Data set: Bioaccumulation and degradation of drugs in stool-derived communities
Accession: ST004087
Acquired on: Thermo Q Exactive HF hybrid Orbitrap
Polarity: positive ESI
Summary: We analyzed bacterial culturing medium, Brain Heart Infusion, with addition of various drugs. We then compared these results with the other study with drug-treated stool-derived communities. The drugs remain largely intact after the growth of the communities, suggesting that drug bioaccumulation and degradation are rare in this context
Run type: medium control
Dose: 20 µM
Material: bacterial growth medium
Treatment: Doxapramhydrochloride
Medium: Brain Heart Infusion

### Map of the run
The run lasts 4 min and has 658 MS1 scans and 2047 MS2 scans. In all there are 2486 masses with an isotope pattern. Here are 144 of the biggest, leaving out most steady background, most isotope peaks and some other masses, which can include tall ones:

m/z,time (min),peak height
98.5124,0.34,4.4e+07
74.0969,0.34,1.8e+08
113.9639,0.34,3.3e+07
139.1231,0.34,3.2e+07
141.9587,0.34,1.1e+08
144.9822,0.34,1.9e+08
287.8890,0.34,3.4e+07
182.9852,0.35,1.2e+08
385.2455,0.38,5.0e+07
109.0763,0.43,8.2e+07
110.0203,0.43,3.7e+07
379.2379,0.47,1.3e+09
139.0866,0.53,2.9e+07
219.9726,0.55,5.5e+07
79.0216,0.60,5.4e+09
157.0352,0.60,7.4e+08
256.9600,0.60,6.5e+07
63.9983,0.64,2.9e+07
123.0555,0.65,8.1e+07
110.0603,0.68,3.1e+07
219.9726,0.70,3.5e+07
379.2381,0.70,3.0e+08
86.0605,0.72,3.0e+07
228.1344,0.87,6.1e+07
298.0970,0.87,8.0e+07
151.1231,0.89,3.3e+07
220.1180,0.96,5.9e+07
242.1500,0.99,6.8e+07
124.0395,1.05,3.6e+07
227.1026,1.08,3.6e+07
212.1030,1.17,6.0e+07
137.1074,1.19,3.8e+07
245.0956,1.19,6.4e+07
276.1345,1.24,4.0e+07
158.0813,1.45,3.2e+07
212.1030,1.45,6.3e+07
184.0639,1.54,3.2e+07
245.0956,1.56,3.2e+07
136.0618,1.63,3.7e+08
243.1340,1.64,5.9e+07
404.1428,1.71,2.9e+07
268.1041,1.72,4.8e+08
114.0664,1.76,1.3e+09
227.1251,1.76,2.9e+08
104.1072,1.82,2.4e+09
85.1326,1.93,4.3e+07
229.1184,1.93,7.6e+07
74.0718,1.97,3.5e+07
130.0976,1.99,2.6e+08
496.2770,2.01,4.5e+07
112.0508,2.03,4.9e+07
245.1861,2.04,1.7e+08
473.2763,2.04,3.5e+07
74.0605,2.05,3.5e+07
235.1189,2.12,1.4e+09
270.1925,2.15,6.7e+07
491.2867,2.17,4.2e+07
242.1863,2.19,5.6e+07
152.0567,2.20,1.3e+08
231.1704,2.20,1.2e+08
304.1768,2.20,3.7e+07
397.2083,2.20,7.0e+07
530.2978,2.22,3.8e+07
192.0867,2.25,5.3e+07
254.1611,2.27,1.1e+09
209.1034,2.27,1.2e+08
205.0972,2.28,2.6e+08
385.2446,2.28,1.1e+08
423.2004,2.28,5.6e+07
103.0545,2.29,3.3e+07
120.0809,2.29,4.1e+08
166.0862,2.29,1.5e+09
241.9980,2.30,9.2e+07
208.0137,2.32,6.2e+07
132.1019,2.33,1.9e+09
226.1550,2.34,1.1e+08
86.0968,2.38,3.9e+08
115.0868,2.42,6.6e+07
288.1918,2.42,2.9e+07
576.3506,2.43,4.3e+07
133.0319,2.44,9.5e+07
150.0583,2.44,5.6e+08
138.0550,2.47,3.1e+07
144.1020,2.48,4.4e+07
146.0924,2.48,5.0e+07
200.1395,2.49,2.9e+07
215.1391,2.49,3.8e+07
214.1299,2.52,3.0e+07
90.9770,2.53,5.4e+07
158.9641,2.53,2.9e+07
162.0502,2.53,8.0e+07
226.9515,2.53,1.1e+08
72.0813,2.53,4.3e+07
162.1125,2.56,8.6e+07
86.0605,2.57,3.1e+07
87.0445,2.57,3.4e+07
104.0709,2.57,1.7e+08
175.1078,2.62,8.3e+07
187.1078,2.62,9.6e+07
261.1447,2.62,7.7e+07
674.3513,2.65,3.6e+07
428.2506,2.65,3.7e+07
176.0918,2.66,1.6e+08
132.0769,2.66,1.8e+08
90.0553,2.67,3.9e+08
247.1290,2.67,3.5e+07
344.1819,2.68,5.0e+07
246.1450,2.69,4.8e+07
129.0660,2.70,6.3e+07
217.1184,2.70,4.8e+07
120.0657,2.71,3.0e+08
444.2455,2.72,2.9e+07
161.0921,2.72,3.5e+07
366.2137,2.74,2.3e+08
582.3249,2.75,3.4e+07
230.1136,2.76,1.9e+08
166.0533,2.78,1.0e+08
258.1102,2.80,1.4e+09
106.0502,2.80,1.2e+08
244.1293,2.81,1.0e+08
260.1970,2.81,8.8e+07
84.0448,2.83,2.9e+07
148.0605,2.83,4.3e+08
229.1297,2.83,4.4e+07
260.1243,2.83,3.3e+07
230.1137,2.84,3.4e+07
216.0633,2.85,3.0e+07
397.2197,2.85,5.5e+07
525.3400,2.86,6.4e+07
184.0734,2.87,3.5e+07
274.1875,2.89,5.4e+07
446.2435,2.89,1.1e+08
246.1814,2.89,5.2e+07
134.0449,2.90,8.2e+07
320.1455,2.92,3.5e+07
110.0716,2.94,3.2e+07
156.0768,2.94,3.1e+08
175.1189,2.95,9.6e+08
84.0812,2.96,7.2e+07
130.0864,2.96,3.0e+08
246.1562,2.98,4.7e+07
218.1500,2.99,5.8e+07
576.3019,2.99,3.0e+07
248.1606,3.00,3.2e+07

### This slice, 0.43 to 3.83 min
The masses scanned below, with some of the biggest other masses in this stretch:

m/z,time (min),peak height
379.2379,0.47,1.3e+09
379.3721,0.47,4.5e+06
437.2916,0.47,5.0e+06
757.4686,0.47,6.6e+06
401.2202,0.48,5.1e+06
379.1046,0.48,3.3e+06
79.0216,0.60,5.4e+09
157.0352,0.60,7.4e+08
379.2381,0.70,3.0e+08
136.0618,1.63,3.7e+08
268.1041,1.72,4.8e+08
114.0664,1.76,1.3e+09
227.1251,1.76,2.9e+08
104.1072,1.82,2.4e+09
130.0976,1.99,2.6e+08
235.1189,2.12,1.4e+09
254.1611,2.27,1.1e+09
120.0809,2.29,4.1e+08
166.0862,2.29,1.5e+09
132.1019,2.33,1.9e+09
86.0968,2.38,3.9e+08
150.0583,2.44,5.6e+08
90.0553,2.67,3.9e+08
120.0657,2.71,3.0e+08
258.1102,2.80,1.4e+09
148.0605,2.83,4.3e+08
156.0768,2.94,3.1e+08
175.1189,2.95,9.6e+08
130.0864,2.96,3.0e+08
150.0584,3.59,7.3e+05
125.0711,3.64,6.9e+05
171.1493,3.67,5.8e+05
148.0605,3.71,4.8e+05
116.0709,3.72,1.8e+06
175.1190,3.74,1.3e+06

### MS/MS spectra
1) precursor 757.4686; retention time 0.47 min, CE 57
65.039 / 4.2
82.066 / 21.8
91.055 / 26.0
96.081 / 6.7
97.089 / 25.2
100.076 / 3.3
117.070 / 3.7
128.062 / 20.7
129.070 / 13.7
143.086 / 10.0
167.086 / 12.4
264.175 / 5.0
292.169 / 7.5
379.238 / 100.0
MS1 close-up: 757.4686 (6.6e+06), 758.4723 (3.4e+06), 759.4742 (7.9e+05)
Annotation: Likely doxapram, CCN1CC(CCN2CCOCC2)C(c2ccccc2)(c2ccccc2)C1=O (C24H30N2O2, [2M+H]+). This ion alone may not settle the call.
Assigned peaks: 379.238 C24H31N2O2+ | 264.175 C19H22N+ | 167.086 C13H11+ | 143.086 C11H11+ | 129.070 C10H9+ | 128.062 C10H8+• | 96.081 C6H10N+ | 91.055 C7H7+ | 82.066 C5H8N+ | 65.039 C5H5+

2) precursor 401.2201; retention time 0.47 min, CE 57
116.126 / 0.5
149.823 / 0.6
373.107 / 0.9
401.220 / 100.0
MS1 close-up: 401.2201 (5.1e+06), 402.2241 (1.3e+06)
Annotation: Appears at about the same time as scan 1, and the two masses fit one molecule, C24H30N2O2, as [2M+H]+ there and [M+Na]+ here. The ion is then C24H30N2NaO2+.

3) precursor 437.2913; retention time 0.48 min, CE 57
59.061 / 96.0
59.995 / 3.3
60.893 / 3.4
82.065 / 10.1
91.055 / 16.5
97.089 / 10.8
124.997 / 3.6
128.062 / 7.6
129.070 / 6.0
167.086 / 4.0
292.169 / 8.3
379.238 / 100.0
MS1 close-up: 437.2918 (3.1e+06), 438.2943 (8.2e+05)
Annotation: Ranked ion formulas (unconfirmed): C26H37N4O2+, score 0.88. Top candidate: [M+H]+ of C26H36N4O2. Assuming C26H37N4O2+: fragment formulas: 379.238 C24H31N2O2+, 167.086 C13H11+, 129.070 C10H9+, 91.055 C7H7+, 82.065 C5H8N+, 59.061 C2H7N2+.

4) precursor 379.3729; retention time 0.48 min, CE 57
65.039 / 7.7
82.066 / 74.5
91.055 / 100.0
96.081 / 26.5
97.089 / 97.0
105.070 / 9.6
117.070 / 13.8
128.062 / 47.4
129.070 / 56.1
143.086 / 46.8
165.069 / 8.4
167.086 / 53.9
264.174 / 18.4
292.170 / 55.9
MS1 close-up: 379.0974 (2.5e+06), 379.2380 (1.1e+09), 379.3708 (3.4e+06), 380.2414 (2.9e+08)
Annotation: Low-mass fragments fit 143.086 C11H11+, 129.070 C10H9+, 117.070 C9H9+, 105.070 C8H9+, 96.081 C6H10N+, 91.055 C7H7+, 82.066 C5H8N+, 65.039 C5H5+. The spectrum may be mixed.

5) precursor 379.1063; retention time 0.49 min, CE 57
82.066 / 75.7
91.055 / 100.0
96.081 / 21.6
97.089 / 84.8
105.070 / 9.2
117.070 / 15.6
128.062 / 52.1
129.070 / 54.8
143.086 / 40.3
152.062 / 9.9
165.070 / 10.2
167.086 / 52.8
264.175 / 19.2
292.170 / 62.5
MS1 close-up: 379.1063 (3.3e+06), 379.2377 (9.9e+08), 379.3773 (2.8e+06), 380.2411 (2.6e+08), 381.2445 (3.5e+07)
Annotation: Low-mass fragments fit 143.086 C11H11+, 129.070 C10H9+, 117.070 C9H9+, 105.070 C8H9+, 96.081 C6H10N+, 91.055 C7H7+, 82.066 C5H8N+. The spectrum may be mixed.

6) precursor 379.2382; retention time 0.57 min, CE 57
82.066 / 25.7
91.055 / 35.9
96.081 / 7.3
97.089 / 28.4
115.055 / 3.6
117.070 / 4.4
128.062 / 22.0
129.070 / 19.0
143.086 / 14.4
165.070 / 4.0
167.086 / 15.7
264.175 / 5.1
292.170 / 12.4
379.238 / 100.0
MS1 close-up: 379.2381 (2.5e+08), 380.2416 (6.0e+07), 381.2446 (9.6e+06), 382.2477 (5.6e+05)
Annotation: Comes out with scan 1, and together they fit one molecule, C24H30N2O2, as [2M+H]+ there and [M+H]+ here. doxapram, C24H30N2O2, [M+H]+, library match (level 2). SMILES CCN1CC(CCN2CCOCC2)C(c2ccccc2)(c2ccccc2)C1=O. Class: Benzenoids > Benzene and substituted derivatives.
Assigned peaks: 379.238 C24H31N2O2+ (precursor) | 292.170 C20H22NO+ (C4H9NO lost) | 264.175 C19H22N+ | 167.086 C13H11+ | 165.070 C13H9+ | 143.086 C11H11+ | 129.070 C10H9+ | 128.062 C10H8+• | 117.070 C9H9+ | 115.055 C9H7+ | 96.081 C6H10N+ | 91.055 C7H7+ | 82.066 C5H8N+

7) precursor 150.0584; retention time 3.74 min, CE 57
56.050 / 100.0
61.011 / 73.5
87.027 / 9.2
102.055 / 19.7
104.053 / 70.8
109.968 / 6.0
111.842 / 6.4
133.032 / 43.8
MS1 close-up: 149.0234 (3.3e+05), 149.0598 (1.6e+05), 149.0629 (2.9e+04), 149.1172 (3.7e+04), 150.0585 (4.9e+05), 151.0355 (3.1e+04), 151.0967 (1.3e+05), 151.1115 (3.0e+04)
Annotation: Putatively Methionine (C5H11NO2S, [M+H]+): C(CSC)C(N)C(=O)O. Compound class: Carboxylic acids and derivatives.
Assigned peaks: 133.032 C5H9O2S+ (NH3 lost) | 104.053 C4H10NS+ (CH2O2 lost) | 102.055 C4H8NO2+ (CH4S lost) | 87.027 C4H7S+ (CH5NO2 lost) | 61.011 C2H5S+ (C3H7NO2 lost) | 56.050 C3H6N+ (C2H6O2S lost)

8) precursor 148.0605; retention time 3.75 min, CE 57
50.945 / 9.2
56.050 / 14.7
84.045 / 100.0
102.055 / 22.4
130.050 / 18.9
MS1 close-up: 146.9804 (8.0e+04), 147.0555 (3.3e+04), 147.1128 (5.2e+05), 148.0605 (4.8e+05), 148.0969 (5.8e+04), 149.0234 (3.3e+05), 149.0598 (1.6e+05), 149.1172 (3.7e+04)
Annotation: Best structure, with high confidence: glutamic acid, NC(CCC(=O)O)C(=O)O (C5H9NO4, [M+H]+). Likely class: Carboxylic acids and derivatives.
Chance of each structure for C5H9NO4 [M+H]+: glutamic acid, NC(CCC(=O)O)C(=O)O 93% | other 7%
Assigned peaks: 130.050 C5H8NO3+ (H2O lost) | 102.055 C4H8NO2+ (CH2O2 lost) | 84.045 C4H6NO+ (CH2O2 + H2O lost) | 56.050 C3H6N+ (C2H4O4 lost)

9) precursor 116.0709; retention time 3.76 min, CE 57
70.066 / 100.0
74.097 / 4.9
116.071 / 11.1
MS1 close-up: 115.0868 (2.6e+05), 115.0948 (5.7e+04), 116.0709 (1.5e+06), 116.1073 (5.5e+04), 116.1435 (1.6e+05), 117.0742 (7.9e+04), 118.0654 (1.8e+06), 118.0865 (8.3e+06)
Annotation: Ion formula C5H10NO2+; adduct and structure open. Likely class: Carboxylic acids and derivatives. May be an in-source fragment.
Assigned peaks: 116.071 C5H10NO2+ (precursor) | 70.066 C4H8N+ (CH2O2 lost)

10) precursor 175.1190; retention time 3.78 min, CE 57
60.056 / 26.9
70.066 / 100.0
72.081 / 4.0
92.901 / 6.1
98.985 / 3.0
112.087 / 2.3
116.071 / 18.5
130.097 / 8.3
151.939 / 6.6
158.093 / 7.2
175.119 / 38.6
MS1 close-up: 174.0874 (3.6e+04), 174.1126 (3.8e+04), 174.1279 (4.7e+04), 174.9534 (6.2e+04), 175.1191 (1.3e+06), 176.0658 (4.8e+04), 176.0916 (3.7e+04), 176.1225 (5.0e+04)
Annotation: C6H14N4O2, seen as [M+H]+. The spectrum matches Arginine, N=C(N)NCCCC(N)C(=O)O (MSI level 2).
Assigned peaks: 175.119 C6H15N4O2+ (precursor) | 158.093 C6H12N3O2+ (NH3 lost) | 130.097 C5H12N3O+ (CH3NO lost) | 116.071 C5H10NO2+ (CH5N3 lost) | 112.087 C5H10N3+ (CH5NO2 lost) | 72.081 C4H10N+ | 70.066 C4H8N+

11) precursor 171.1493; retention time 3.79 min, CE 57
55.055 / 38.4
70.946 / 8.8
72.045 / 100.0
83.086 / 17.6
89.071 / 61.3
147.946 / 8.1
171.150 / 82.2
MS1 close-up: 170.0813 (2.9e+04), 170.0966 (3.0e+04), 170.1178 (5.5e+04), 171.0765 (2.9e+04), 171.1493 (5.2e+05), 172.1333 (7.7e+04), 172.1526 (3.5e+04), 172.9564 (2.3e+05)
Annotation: Ion C9H19N2O+, likely [M+H]+ of C9H18N2O; structure open.
Chance of each structure for C9H18N2O [M+H]+: 3-Cyclohexyl-1,1-dimethylurea, CN(C)C(=O)NC1CCCCC1 44% | other 56%
Assigned peaks: 171.150 C9H19N2O+ (precursor) | 89.071 C3H9N2O+ (C6H10 lost) | 83.086 C6H11+ (C3H8N2O lost) | 72.045 C3H6NO+ (C6H13N lost) | 55.055 C4H7+

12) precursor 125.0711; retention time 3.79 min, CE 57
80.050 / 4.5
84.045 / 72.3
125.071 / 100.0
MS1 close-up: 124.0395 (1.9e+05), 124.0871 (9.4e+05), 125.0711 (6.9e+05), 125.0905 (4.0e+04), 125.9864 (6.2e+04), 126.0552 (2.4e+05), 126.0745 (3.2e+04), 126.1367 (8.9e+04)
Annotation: Ion formula C6H9N2O+; adduct and structure open.
Assigned peaks: 125.071 C6H9N2O+ (precursor) | 84.045 C4H6NO+ (C2H3N lost) | 80.050 C5H6N+ (CH3NO lost)

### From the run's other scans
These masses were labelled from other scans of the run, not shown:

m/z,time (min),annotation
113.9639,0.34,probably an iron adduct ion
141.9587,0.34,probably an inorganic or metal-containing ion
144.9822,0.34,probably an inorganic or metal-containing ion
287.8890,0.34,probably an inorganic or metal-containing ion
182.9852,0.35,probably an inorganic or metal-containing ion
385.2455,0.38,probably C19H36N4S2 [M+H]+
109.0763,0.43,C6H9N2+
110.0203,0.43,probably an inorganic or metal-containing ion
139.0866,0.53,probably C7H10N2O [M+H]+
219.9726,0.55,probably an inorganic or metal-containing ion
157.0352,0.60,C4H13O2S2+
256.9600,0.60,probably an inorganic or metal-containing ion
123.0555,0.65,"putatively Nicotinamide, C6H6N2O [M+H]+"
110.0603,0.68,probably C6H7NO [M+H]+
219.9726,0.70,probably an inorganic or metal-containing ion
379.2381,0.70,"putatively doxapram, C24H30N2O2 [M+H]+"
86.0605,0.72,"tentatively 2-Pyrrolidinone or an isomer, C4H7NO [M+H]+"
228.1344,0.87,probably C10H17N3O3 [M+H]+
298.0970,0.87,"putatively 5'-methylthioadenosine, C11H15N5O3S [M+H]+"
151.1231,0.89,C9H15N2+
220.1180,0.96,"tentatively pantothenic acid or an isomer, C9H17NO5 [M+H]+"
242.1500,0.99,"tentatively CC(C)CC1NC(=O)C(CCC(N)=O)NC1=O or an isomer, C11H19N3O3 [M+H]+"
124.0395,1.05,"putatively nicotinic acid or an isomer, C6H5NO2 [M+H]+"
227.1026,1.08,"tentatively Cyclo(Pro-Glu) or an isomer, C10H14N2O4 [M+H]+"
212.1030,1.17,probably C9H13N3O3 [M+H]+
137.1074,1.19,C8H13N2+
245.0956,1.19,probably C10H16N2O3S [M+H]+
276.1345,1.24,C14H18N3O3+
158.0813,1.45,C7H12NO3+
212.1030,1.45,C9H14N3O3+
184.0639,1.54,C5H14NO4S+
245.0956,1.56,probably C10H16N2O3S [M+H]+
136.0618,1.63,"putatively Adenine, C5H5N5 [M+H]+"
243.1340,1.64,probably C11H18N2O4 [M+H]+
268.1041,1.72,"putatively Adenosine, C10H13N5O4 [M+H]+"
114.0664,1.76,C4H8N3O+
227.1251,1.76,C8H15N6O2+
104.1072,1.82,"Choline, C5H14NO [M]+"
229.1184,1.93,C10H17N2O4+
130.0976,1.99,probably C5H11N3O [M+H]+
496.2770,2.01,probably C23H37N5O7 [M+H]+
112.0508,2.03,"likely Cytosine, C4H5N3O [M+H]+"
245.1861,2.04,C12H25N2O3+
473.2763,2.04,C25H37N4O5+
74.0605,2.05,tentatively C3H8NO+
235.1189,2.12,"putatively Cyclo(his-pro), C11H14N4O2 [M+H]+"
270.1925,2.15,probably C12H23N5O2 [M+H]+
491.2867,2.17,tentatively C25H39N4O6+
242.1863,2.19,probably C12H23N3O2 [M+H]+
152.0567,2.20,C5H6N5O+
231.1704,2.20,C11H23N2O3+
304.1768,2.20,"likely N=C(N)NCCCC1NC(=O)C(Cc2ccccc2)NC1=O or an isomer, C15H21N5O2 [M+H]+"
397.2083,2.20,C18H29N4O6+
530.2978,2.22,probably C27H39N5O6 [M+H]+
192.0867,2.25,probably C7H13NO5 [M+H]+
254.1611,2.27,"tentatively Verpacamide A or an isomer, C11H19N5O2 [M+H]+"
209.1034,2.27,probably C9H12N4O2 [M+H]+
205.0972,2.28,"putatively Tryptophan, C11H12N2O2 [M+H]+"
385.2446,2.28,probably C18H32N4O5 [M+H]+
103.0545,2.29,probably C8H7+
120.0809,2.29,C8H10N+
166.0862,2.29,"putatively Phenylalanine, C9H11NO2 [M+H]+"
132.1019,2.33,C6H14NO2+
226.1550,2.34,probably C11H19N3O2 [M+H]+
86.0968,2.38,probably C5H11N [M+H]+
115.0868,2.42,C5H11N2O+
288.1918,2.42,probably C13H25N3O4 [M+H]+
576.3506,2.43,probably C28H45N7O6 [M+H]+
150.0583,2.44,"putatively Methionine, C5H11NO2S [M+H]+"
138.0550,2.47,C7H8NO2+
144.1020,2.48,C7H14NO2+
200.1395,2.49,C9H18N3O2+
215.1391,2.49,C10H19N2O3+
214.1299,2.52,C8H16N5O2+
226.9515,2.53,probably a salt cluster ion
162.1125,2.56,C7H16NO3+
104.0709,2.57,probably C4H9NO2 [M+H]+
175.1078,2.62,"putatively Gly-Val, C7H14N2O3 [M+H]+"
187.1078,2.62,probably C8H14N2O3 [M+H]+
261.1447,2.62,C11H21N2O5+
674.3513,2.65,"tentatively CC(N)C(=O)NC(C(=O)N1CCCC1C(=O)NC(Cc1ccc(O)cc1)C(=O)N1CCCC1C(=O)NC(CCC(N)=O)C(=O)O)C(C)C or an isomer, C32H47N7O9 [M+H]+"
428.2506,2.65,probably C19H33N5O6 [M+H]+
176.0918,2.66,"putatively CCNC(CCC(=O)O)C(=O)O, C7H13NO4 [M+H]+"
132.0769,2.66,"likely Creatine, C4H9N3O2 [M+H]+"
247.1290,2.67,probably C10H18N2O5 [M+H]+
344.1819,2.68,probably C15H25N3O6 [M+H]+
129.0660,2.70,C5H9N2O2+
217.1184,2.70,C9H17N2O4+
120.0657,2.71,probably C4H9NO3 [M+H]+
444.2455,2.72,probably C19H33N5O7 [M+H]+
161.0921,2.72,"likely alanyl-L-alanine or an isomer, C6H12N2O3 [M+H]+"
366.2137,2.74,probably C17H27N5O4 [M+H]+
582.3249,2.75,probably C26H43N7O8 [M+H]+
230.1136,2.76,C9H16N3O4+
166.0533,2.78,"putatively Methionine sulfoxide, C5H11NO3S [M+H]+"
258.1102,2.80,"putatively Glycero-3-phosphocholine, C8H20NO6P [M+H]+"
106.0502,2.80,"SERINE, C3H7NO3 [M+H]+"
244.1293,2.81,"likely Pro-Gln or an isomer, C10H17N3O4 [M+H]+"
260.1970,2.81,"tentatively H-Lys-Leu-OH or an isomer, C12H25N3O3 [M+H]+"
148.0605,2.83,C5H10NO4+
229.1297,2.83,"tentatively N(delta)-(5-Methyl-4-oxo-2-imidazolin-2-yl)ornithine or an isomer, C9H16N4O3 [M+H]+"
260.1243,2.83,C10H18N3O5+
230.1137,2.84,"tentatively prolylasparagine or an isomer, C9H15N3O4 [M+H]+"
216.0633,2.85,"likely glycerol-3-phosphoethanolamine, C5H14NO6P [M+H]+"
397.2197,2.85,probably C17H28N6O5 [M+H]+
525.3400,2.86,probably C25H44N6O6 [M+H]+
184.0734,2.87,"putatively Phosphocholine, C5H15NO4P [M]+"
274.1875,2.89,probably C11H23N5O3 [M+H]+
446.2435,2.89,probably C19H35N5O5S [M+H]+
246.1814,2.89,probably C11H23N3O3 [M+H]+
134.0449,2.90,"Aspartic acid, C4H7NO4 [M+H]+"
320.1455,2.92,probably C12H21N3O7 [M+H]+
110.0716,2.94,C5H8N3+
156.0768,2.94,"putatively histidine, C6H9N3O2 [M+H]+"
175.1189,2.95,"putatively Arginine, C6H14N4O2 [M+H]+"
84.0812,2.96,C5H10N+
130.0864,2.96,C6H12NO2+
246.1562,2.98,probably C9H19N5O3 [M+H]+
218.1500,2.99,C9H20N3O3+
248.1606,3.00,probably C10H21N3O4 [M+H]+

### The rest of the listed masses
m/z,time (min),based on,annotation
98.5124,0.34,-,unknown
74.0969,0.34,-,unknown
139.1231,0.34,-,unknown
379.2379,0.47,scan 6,"putatively doxapram, C24H30N2O2 [M+H]+"
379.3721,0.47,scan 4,unknown
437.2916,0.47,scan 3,unknown
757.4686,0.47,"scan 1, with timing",probably [2M+H]+ of the molecule that gives 379.2379 (putatively doxapram)
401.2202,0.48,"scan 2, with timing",probably [M+Na]+ of the molecule that gives 379.2379 (putatively doxapram)
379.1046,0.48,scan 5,unknown
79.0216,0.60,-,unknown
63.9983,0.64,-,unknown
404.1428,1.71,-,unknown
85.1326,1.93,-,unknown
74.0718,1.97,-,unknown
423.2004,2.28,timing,probably [M+K]+ of the molecule that gives 385.2446 (C18H32N4O5)
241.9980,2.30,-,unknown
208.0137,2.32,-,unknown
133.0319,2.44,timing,probably [M+H-NH3]+ of the molecule that gives 150.0583 (putatively Methionine)
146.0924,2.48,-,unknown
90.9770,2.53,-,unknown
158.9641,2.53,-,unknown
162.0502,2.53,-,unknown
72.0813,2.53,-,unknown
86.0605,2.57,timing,probably [M+H-H2O]+ of the molecule that gives 104.0709 (C4H9NO2)
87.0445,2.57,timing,probably [M+H-NH3]+ of the molecule that gives 104.0709 (C4H9NO2)
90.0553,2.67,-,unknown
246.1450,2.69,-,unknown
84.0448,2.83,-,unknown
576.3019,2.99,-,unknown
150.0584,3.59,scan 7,"putatively Methionine, C5H11NO2S [M+H]+"
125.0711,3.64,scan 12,C6H9N2O+
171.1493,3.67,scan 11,probably C9H18N2O [M+H]+
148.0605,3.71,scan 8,"glutamic acid, C5H9NO4 [M+H]+"
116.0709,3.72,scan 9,C5H10NO2+
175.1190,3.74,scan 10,"putatively Arginine, C6H14N4O2 [M+H]+"

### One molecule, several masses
- At 0.47 min, 3 masses probably come from one molecule, putatively doxapram (C24H30N2O2): 379.2379 [M+H]+, 401.2202 [M+Na]+ and 757.4686 [2M+H]+.
- At 2.28 min, 2 masses probably come from one molecule, C18H32N4O5: 385.2446 [M+H]+ and 423.2004 [M+K]+.
- At 2.44 min, 2 masses probably come from one molecule, putatively Methionine (C5H11NO2S): 150.0583 [M+H]+ and 133.0319 [M+H-NH3]+.
- At 2.57 min, 3 masses probably come from one molecule, C4H9NO2: 104.0709 [M+H]+, 86.0605 [M+H-H2O]+ and 87.0445 [M+H-NH3]+.